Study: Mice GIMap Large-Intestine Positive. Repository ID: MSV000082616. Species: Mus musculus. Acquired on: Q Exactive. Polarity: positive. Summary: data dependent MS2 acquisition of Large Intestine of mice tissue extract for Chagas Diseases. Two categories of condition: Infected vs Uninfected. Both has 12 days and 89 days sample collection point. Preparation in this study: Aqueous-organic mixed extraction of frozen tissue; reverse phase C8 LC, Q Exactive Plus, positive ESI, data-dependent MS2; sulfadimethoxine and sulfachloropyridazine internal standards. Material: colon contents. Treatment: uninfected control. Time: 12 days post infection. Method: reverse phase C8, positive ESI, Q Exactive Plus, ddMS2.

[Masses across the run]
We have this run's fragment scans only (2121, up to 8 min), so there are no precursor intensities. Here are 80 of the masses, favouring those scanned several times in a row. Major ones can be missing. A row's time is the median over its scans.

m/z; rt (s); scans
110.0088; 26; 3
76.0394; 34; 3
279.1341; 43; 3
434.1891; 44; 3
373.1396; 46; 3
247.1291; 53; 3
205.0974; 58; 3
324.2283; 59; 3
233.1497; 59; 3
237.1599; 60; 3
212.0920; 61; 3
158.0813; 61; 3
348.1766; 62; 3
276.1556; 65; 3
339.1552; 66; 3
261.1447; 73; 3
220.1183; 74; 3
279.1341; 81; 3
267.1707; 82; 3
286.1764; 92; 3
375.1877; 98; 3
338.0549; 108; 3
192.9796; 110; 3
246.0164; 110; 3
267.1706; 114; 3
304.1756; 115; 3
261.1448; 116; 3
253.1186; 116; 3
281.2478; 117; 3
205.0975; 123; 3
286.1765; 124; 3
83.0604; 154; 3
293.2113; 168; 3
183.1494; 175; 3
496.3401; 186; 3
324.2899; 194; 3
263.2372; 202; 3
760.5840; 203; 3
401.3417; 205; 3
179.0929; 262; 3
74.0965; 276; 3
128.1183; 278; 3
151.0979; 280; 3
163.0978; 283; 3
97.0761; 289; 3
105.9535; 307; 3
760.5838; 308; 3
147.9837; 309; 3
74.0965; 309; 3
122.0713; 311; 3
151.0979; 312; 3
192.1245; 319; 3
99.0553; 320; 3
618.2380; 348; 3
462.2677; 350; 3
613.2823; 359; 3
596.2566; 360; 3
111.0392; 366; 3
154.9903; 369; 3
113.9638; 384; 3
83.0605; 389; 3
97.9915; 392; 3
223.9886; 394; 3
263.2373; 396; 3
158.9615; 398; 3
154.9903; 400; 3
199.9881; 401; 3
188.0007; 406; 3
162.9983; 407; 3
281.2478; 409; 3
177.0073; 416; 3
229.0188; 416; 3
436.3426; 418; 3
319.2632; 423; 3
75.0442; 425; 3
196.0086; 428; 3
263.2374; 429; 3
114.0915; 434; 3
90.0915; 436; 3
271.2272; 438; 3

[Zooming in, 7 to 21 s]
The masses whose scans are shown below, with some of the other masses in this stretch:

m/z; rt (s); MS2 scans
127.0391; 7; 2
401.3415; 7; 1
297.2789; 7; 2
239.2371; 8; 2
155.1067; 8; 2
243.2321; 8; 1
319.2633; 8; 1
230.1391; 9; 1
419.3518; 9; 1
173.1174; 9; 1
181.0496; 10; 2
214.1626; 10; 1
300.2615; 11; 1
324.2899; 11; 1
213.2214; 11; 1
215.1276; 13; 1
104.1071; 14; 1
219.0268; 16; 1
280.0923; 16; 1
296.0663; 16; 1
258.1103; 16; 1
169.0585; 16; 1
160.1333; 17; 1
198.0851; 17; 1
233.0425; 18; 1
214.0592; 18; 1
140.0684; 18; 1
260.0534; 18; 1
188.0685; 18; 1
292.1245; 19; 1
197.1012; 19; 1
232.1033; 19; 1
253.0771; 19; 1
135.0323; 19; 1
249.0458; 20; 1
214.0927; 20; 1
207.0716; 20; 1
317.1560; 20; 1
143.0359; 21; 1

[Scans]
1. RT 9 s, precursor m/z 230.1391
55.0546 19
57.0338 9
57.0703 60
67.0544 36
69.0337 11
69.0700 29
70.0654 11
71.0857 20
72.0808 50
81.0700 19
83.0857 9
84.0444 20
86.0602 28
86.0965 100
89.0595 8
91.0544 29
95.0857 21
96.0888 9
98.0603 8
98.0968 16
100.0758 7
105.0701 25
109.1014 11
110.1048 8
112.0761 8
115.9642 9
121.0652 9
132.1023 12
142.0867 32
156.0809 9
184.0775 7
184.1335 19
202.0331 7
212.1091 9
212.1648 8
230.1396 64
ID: Composition C11H20NO4+; not identified further. Confidence 0.99.
Annotated peaks:
- 55.0546: C4H7+
- 57.0338: C3H5O+
- 57.0703: C4H9+
- 67.0544: C5H7+
- 69.0337: C4H5O+
- 69.0700: C5H9+
- 70.0654: C4H8N+
- 71.0857: C5H11+
- 72.0808: C4H10N+
- 81.0700: C6H9+
- 83.0857: C6H11+
- 84.0444: C4H6NO+
- 86.0602: C4H8NO+
- 86.0965: C5H12N+
- 89.0595: C4H9O2+
- 91.0544: C7H7+
- 95.0857: C7H11+
- 98.0603: C5H8NO+
- 98.0968: C6H12N+
- 100.0758: C5H10NO+
- 105.0701: C8H9+
- 109.1014: C8H13+
- 112.0761: C6H10NO+
- 121.0652: C8H9O+
- 132.1023: C6H14NO2+ (C5H6O2 lost)
- 142.0867: C7H12NO2+ (C4H8O2 lost)
- 184.1335: C10H18NO2+ (CH2O2 lost)
- 230.1396: precursor

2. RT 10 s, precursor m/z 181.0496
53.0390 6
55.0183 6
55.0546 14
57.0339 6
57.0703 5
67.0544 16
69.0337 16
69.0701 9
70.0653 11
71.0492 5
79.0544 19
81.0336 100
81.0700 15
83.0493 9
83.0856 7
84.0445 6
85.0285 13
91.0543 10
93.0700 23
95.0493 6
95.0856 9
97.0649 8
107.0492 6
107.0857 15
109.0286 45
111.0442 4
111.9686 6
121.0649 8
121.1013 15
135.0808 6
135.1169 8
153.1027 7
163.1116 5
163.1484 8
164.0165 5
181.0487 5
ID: Level 4: C9H9O4+.
Annotated peaks:
- 53.0390: C4H5+
- 55.0183: C3H3O+
- 57.0339: C3H5O+
- 67.0544: C5H7+
- 69.0337: C4H5O+
- 79.0544: C6H7+
- 81.0336: C5H5O+
- 81.0700: C6H9+ (C3O4 lost)
- 83.0493: C5H7O+ (C4H2O3 lost)
- 85.0285: C4H5O2+ (C5H4O2 lost)
- 91.0543: C7H7+ (C2H2O4 lost)
- 93.0700: C7H9+ (C2O4 lost)
- 95.0493: C6H7O+ (C3H2O3 lost)
- 97.0649: C6H9O+ (C3O3 lost)
- 107.0492: C7H7O+ (C2H2O3 lost)
- 109.0286: C6H5O2+ (C3H4O2 lost)
- 111.0442: C6H7O2+ (C3H2O2 lost)
- 181.0487: precursor

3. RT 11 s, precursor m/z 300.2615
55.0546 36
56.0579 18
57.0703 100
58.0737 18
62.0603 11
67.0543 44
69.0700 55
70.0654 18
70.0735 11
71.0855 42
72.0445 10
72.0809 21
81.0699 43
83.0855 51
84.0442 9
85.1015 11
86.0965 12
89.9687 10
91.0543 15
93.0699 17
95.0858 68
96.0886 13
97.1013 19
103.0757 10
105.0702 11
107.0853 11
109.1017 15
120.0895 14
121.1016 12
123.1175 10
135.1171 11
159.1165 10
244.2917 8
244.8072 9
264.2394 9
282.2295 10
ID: By mass alone: 97.1013 C7H13+, 95.0858 C7H11+, 93.0699 C7H9+, 91.0543 C7H7+, 86.0965 C5H12N+, 85.1015 C6H13+, 84.0442 C4H6NO+, 83.0855 C6H11+, 81.0699 C6H9+, 72.0809 C4H10N+, 72.0445 C3H6NO+, 71.0855 C5H11+, 70.0654 C4H8N+, 69.0700 C5H9+, 67.0543 C5H7+, 62.0603 C2H8NO+, 57.0703 C4H9+, 55.0546 C4H7+. No confident formula. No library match.

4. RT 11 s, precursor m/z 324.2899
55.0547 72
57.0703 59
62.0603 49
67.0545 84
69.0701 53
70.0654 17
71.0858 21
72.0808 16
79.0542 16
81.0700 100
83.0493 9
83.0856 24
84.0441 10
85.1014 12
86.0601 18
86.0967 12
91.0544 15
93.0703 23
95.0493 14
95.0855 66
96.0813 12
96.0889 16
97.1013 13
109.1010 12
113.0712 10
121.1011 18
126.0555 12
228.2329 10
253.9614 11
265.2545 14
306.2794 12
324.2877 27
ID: NAE 18:2, C20H37NO2, [M+H]+; N-acylethanolamine by its class-specific fragments.
Annotated peaks:
- 55.0547: C4H7+
- 57.0703: C4H9+
- 62.0603: C2H8NO+
- 67.0545: C5H7+
- 69.0701: C5H9+
- 70.0654: C4H8N+
- 71.0858: C5H11+
- 72.0808: C4H10N+
- 79.0542: C6H7+
- 81.0700: C6H9+
- 83.0493: C5H7O+
- 83.0856: C6H11+
- 84.0441: C4H6NO+
- 85.1014: C6H13+
- 86.0601: C4H8NO+
- 91.0544: C7H7+
- 93.0703: C7H9+
- 95.0493: C6H7O+
- 95.0855: C7H11+
- 96.0813: C6H10N+
- 97.1013: C7H13+
- 109.1010: C8H13+
- 121.1011: C9H13+
- 126.0555: C6H8NO2+
- 228.2329: C14H30NO+ (C6H8O lost)
- 306.2794: C20H36NO+ (H2O lost)
- 324.2877: precursor

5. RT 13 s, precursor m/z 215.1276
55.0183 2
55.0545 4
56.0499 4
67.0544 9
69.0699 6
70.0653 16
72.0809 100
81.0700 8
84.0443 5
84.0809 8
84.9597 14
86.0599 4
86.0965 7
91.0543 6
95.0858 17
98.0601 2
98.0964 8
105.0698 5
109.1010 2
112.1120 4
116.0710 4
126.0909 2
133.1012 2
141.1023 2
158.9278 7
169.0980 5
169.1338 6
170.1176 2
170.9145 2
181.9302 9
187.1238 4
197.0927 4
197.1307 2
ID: By mass alone: 169.1338 C9H17N2O+, 98.0964 C6H12N+, 95.0858 C7H11+, 86.0965 C5H12N+, 84.0809 C5H10N+, 81.0700 C6H9+, 72.0809 C4H10N+, 70.0653 C4H8N+, 69.0699 C5H9+, 67.0544 C5H7+. No confident formula. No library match.

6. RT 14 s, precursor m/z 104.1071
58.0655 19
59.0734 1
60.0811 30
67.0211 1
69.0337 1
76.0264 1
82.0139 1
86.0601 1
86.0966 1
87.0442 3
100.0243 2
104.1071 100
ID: [M]+ of C5H14NO, probably Choline, C[N+](C)(C)CCO. Confidence 0.76.
Structure candidates for C5H14NO [M]+, most likely first:
- 76% Choline, C[N+](C)(C)CCO
- 24% something else
Annotated peaks:
- 58.0655: C3H8N+ dimethyliminium
- 60.0811: C3H10N+ protonated trimethylamine
- 104.1071: precursor

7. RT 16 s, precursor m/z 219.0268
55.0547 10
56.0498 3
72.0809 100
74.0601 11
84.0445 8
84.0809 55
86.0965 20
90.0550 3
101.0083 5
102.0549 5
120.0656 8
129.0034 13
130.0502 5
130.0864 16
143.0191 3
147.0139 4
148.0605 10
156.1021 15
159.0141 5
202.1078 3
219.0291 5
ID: By mass alone: 84.0445 C4H6NO+, 74.0601 C3H8NO+. No confident formula. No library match.

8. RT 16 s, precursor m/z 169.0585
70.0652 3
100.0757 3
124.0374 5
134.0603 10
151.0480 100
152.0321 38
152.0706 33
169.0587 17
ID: [M+Na]+ of C5H10N2O3: Glutamine, NC(=O)CCC(N)C(=O)O. Confidence 0.91. Class: Carboxylic acids and derivatives.
Structure candidates for C5H10N2O3 [M+Na]+, most likely first:
- 91% Glutamine, NC(=O)CCC(N)C(=O)O
- 9% something else
Annotated peaks:
- 124.0374: C4H7NNaO2+ (CH3NO lost)
- 151.0480: C5H8N2NaO2+ (H2O lost)
- 152.0321: C5H7NNaO3+ (NH3 lost)
- 169.0587: precursor

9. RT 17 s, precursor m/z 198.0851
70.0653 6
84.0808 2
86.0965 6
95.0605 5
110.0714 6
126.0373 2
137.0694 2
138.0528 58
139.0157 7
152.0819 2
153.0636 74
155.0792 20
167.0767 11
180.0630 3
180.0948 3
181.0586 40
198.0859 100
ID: Neutral formula C6H13N3O3 ([M+Na]+); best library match Citrulline, SMILES NC(=O)NCCCC(N)C(=O)O.
Annotated peaks:
- 137.0694: C5H10N2NaO+ (CH3NO2 lost)
- 138.0528: C5H9NNaO2+ (CH4N2O lost)
- 153.0636: C5H10N2NaO2+ (CH3NO lost)
- 155.0792: C5H12N2NaO2+ (HNCO lost)
- 181.0586: C6H10N2NaO3+ (NH3 lost)
- 198.0859: precursor

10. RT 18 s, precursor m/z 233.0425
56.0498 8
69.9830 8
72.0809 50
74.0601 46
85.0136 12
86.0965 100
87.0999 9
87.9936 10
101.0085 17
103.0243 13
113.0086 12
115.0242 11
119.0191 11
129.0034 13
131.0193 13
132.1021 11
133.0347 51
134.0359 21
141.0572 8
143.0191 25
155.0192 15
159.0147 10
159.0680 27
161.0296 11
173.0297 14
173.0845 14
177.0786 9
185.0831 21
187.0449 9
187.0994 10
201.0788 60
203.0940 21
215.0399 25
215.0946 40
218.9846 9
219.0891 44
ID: By mass alone: 74.0601 C3H8NO+, 72.0809 C4H10N+, 56.0498 C3H6N+. No confident formula. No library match.

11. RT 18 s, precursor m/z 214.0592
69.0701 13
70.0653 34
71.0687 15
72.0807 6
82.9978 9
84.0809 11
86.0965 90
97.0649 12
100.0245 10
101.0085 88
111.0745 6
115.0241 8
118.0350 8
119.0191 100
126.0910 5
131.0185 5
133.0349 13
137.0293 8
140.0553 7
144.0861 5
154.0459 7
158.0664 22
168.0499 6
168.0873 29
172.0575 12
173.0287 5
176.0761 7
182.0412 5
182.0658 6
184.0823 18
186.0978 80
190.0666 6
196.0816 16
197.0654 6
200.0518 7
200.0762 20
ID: Elutes with scan 9, and together they fit one molecule, C6H13N3O3, as [M+Na]+ there and [M+K]+ here. Going by this scan only: No confident formula. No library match.

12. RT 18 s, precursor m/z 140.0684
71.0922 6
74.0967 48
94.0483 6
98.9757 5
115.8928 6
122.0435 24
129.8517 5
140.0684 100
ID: Composition C5H11NNaO2+; not identified further. This ion alone may not settle the call.

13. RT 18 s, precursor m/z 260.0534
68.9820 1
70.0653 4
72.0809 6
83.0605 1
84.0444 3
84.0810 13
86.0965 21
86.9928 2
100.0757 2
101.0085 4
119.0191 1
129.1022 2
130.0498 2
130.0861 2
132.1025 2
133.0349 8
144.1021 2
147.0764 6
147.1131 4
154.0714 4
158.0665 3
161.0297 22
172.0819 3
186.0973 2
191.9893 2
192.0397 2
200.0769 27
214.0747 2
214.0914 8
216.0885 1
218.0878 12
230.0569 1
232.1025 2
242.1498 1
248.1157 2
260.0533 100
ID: By mass alone: 130.0498 C5H8NO3+, 100.0757 C5H10NO+, 84.0444 C4H6NO+, 72.0809 C4H10N+, 70.0653 C4H8N+. No confident formula. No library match.

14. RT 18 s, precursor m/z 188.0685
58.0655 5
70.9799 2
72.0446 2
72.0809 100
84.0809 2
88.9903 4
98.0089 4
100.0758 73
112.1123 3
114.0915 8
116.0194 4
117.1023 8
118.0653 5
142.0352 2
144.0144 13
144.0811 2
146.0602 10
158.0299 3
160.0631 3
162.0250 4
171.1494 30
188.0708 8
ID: Tentative composition C9H11NNaO2+. This ion alone may not settle the call.

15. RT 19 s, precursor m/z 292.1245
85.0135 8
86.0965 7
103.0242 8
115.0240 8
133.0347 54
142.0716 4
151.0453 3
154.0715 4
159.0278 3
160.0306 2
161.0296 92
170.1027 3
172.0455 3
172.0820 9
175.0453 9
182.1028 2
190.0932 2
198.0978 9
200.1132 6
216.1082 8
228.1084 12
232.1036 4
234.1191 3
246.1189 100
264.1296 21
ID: Neutral losses: CO to 264.1296, CH2O2 to 246.1189, CH2O2 + H2O to 228.1084. By mass alone: 86.0965 C5H12N+. No confident formula. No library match.

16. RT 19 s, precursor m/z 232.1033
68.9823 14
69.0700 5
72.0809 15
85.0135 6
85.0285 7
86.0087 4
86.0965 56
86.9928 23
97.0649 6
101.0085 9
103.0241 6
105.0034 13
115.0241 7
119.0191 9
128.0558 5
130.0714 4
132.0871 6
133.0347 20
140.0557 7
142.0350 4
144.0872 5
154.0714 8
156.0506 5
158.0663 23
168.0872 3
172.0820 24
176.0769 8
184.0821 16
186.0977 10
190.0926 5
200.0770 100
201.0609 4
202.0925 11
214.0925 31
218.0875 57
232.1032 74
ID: Neutral losses: H2O to 214.0925, CH2O to 202.0925, CH4O to 200.0770, C2H4O2 to 172.0820. No confident formula. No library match.

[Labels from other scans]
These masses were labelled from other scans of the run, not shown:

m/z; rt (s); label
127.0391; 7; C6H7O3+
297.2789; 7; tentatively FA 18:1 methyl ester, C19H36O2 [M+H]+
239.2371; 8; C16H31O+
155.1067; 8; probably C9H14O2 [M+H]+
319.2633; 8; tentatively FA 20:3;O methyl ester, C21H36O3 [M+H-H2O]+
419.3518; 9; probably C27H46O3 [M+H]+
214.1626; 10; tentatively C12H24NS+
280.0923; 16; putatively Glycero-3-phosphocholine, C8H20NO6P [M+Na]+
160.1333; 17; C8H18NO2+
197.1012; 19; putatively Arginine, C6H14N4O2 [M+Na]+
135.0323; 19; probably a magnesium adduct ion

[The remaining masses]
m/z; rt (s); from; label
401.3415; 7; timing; probably [M+H-H2O]+ of the molecule that gives 419.3518 (C27H46O3)
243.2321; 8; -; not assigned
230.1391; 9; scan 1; C11H20NO4+
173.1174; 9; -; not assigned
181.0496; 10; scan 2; C9H9O4+
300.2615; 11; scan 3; not assigned
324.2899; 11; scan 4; NAE 18:2, C20H37NO2 [M+H]+
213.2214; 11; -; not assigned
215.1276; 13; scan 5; not assigned
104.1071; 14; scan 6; likely Choline, C5H14NO [M]+
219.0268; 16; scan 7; not assigned
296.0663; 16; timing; probably [M+K]+ of the molecule that gives 280.0923 (putatively Glycero-3-phosphocholine)
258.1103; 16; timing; probably [M+H]+ of the molecule that gives 280.0923 (putatively Glycero-3-phosphocholine)
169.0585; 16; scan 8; Glutamine, C5H10N2O3 [M+Na]+
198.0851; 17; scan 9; putatively Citrulline, C6H13N3O3 [M+Na]+
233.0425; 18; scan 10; not assigned
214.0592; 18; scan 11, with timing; probably [M+K]+ of the molecule that gives 198.0851 (putatively Citrulline)
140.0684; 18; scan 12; probably C5H11NNaO2+
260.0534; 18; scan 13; not assigned
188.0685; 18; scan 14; tentatively C9H11NNaO2+
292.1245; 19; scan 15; not assigned
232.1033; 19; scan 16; not assigned
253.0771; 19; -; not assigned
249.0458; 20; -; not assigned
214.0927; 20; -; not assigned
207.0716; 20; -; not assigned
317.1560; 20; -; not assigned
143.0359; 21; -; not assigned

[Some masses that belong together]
- At 9 s, 2 masses probably come from one molecule, C27H46O3: 419.3518 [M+H]+ and 401.3415 [M+H-H2O]+.
- At 16 s, 3 masses probably come from one molecule, putatively Glycero-3-phosphocholine (C8H20NO6P): 280.0923 [M+Na]+, 258.1103 [M+H]+ and 296.0663 [M+K]+.
- At 17 s, 2 masses probably come from one molecule, putatively Citrulline (C6H13N3O3): 198.0851 [M+Na]+ and 214.0592 [M+K]+.